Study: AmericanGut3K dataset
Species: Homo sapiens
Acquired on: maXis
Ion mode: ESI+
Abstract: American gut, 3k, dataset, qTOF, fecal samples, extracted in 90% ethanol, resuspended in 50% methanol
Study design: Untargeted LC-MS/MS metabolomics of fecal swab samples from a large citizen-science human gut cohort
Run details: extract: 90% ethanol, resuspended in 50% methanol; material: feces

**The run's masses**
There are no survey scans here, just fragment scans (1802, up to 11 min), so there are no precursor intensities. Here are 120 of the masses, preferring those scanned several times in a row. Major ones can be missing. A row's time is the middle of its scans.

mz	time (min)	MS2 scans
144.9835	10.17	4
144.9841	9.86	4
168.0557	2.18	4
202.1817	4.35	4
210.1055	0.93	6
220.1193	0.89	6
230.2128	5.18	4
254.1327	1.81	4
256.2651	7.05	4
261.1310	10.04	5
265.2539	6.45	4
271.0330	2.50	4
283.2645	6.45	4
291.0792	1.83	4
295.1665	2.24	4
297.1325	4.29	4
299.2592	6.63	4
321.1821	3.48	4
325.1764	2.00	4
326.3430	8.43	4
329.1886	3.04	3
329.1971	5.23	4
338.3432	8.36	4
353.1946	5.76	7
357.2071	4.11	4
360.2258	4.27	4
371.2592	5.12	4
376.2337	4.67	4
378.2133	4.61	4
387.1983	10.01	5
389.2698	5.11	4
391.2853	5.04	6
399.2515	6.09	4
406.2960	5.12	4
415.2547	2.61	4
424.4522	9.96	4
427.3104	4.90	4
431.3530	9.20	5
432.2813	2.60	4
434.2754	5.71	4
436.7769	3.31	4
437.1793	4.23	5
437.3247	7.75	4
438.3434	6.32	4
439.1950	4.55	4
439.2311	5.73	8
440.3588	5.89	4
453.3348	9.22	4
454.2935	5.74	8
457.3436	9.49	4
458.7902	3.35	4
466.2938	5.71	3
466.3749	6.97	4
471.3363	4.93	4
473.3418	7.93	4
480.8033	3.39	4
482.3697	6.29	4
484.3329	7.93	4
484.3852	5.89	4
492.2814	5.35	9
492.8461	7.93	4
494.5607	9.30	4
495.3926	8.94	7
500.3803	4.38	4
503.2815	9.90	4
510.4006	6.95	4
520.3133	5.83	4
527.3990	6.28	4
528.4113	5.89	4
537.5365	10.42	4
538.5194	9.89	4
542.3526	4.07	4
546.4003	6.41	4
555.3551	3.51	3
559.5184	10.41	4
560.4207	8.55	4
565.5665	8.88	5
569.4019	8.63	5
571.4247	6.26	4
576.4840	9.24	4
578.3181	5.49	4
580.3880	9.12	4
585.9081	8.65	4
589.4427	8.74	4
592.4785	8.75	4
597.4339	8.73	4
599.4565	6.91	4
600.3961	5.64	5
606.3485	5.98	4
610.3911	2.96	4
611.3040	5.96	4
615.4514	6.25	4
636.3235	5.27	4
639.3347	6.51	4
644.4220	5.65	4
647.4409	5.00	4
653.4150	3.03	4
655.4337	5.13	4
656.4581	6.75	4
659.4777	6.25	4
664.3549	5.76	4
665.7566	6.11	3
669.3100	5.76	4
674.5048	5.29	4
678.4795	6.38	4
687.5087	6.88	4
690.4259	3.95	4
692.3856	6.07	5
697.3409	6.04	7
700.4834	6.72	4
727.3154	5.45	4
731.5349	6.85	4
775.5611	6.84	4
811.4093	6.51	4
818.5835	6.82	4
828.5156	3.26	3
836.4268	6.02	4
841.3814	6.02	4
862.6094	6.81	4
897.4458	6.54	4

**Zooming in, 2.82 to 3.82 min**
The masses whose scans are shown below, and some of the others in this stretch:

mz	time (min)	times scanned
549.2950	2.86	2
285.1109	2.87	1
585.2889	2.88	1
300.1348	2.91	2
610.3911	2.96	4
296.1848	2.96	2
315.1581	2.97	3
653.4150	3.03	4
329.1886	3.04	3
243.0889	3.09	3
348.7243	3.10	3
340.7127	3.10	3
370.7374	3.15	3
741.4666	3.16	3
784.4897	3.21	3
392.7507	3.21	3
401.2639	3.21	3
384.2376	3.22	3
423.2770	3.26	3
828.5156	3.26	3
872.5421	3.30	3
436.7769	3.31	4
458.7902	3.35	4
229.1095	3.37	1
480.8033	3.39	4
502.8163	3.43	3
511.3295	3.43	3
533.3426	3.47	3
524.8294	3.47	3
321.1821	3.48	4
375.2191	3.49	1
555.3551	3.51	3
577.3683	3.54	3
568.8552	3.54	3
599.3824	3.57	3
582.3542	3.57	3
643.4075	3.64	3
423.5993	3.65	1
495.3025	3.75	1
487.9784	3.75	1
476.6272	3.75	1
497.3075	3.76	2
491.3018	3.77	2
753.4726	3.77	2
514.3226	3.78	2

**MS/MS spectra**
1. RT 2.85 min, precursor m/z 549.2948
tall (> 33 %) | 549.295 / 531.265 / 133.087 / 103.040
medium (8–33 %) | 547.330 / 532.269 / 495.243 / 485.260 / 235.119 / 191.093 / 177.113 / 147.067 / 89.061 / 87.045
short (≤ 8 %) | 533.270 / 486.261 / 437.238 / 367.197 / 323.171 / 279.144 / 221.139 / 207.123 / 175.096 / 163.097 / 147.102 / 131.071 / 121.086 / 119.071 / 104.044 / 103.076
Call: Small ions: 131.071 C6H11O3+, 87.045 C4H7O2+. No formula scored well. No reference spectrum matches.

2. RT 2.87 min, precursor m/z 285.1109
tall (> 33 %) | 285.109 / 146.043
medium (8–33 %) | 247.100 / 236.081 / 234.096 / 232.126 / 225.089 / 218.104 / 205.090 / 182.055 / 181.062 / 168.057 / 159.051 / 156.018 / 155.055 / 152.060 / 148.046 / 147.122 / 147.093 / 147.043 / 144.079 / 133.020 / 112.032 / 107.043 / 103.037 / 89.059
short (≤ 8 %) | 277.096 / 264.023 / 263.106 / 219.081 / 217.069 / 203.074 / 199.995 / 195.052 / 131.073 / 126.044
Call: Tentative composition C15H18NaO4+. A better scan would help confirm this.

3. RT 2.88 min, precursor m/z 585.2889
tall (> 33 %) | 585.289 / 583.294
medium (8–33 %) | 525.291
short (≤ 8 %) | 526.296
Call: Tentative composition C24H50KO13+. A better scan would help confirm this.

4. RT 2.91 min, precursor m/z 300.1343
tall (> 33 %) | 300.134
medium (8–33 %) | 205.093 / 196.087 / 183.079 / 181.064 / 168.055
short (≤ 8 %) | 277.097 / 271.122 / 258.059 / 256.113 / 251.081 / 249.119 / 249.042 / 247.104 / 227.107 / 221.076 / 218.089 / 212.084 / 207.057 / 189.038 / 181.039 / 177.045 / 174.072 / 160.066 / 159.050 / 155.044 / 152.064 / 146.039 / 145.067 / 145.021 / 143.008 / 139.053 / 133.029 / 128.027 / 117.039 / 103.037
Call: Tentative composition C16H18N3O3+.

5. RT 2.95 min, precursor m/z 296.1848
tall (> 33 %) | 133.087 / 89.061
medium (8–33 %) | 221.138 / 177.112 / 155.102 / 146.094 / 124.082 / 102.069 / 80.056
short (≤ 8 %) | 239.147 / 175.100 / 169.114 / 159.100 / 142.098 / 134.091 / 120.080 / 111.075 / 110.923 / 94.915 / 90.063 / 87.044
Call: Tentative composition C16H26NO4+. A better scan would help confirm this. Some main peaks are unassigned, so the spectrum may be mixed.

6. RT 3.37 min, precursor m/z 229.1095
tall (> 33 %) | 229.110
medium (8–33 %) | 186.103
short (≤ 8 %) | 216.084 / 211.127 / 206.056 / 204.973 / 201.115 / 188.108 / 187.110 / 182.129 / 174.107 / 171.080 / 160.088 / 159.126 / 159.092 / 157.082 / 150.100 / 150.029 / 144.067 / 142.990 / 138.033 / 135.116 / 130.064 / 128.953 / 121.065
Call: Neutral losses: CO to 201.115, HNCO to 186.103. No formula scored well. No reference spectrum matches.

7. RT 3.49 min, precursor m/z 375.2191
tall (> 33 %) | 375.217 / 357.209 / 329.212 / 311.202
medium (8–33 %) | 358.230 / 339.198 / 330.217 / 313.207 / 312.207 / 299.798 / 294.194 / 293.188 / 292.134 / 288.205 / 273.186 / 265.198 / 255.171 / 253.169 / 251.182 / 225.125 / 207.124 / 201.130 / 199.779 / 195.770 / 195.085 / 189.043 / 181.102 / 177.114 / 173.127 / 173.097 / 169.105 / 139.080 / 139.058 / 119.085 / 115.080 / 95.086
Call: Ion formula C22H31O5+; adduct and structure open. A better scan would help confirm this.

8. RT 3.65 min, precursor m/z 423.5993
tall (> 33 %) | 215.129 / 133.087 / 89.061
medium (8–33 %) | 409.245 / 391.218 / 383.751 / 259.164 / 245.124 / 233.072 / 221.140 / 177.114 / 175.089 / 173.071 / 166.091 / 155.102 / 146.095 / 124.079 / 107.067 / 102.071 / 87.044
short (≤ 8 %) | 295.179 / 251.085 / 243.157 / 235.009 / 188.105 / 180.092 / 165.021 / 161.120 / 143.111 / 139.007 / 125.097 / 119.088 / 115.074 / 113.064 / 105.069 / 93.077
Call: Small ions: 87.044 C4H7O2+. No formula scored well. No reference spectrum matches.

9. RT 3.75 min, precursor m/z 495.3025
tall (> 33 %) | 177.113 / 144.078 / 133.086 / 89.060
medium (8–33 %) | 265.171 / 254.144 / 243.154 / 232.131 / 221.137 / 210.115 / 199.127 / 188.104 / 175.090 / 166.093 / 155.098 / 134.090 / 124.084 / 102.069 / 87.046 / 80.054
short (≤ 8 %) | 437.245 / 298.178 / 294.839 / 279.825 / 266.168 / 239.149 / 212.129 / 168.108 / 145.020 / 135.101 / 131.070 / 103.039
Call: Small ions: 135.101 C6H15O3+, 103.039 C4H7O3+, 89.060 C4H9O2+. Often a marker: 89.060 (polyethylene glycol unit); isomers are possible. No formula scored well. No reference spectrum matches.

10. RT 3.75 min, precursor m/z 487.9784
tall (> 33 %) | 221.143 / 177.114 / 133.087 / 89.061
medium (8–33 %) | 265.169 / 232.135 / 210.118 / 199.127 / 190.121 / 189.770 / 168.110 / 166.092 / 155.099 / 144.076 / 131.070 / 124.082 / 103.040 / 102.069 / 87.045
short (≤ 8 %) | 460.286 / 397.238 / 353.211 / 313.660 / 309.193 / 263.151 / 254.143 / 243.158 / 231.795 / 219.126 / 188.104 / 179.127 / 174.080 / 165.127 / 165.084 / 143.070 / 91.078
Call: Small ions: 144.076 C5H10N3O2+, 103.040 C4H7O3+, 87.045 C4H7O2+. No formula scored well. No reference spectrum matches.

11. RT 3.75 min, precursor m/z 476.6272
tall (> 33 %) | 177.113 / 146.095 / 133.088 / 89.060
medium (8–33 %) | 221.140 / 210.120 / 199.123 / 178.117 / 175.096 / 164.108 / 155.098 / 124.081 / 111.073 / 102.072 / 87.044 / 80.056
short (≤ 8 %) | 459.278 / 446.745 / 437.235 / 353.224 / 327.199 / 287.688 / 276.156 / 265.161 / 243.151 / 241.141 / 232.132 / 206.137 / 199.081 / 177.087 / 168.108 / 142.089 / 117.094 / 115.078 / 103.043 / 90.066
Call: Small ions: 89.060 C4H9O2+, 87.044 C4H7O2+. Often a marker: 89.060 (polyethylene glycol unit); isomers are possible. No formula scored well. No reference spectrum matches.

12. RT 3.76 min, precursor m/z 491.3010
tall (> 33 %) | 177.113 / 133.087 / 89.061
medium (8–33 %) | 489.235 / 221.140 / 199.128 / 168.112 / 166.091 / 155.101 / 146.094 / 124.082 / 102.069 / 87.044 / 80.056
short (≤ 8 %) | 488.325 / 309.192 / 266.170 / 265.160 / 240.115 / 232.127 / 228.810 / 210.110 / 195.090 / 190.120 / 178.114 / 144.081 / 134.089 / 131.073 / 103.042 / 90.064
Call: Tentative composition C28H43O7+. A better scan would help confirm this.

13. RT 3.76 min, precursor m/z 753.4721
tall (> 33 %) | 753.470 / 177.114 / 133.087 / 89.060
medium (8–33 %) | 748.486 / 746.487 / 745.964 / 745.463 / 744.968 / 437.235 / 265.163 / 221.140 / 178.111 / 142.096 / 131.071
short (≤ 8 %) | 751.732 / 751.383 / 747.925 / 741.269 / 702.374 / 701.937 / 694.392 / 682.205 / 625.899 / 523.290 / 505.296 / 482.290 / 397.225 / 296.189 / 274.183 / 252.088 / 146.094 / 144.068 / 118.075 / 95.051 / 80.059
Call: Small ions: 131.071 C6H11O3+, 89.060 C4H9O2+. Often a marker: 89.060 (polyethylene glycol unit); isomers are possible. No formula scored well. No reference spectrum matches.

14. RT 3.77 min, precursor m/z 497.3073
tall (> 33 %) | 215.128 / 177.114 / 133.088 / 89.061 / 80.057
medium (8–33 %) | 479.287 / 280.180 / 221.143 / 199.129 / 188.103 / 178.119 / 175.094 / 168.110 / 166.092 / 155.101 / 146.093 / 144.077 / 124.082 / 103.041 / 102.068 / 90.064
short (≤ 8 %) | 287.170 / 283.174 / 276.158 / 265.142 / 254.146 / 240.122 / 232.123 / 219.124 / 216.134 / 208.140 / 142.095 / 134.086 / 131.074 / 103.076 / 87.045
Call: Tentative composition C27H45O8+. A better scan would help confirm this. Some main peaks are unassigned, so the spectrum may be mixed.

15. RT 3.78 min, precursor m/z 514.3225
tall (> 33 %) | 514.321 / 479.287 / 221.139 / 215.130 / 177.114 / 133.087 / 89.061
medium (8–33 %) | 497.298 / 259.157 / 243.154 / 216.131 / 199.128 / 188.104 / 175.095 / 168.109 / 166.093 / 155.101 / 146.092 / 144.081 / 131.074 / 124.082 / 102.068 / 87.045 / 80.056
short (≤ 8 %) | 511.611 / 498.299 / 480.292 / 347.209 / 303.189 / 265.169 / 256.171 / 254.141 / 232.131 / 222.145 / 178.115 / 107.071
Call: Tentative composition C23H48NO11+. A better scan would help confirm this.

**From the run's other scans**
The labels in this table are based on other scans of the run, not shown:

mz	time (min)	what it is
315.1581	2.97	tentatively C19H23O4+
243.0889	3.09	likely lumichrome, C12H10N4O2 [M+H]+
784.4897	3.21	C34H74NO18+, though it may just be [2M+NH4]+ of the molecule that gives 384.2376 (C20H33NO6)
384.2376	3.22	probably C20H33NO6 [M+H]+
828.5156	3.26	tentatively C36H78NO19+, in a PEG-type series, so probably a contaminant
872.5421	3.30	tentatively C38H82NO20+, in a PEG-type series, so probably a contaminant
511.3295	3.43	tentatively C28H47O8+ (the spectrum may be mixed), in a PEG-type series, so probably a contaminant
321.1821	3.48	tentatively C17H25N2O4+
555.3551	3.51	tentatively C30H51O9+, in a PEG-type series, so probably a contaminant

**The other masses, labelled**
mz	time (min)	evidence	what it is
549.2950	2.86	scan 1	unassigned
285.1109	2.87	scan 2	tentatively C15H18NaO4+, in a PEG-type series, so probably a contaminant
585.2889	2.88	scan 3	tentatively C24H50KO13+
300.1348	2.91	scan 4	tentatively C16H18N3O3+
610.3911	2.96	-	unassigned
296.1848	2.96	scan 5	tentatively C16H26NO4+ (the spectrum may be mixed)
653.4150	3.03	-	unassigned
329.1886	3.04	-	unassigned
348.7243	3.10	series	likely an ethoxylated polymer, in a series 44.026 Da apart in neutral mass
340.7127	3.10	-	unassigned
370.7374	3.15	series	likely an ethoxylated polymer, in a series 44.026 Da apart in neutral mass
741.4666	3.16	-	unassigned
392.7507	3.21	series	likely an ethoxylated polymer, in a series 44.026 Da apart in neutral mass
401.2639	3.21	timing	probably [M+NH4]+ of the molecule that gives 384.2376 (C20H33NO6)
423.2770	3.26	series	likely an ethoxylated polymer, in a series 44.026 Da apart in neutral mass
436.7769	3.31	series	likely an ethoxylated polymer, in a series 44.026 Da apart in neutral mass
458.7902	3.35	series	likely an ethoxylated polymer, in a series 44.026 Da apart in neutral mass
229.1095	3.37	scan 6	unassigned
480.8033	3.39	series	likely an ethoxylated polymer, in a series 44.026 Da apart in neutral mass
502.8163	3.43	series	likely an ethoxylated polymer, in a series 44.026 Da apart in neutral mass
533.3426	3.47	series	likely an ethoxylated polymer, in a series 44.026 Da apart in neutral mass
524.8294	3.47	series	likely an ethoxylated polymer, in a series 44.026 Da apart in neutral mass
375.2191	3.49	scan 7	probably C22H31O5+
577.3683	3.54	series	likely an ethoxylated polymer, in a series 44.026 Da apart in neutral mass
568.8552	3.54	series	likely an ethoxylated polymer, in a series 44.026 Da apart in neutral mass
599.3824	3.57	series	likely an ethoxylated polymer, in a series 44.026 Da apart in neutral mass
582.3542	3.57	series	likely an ethoxylated polymer, in a series 44.026 Da apart in neutral mass
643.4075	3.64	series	likely an ethoxylated polymer, in a series 44.026 Da apart in neutral mass
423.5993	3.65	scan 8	unassigned
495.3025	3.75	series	likely an ethoxylated polymer, in a series 44.026 Da apart in neutral mass
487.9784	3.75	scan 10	unassigned
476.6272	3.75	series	likely an ethoxylated polymer, in a series 44.026 Da apart in neutral mass
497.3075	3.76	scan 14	tentatively C27H45O8+ (the spectrum may be mixed), in a PEG-type series, so probably a contaminant
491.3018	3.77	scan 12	tentatively C28H43O7+, in a PEG-type series, so probably a contaminant
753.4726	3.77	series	likely an ethoxylated polymer, in a series 44.026 Da apart in neutral mass
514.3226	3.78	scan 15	tentatively C23H48NO11+

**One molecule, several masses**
- At 3.22 min, 2 masses probably come from one molecule, C20H33NO6: 384.2376 [M+H]+ and 401.2639 [M+NH4]+.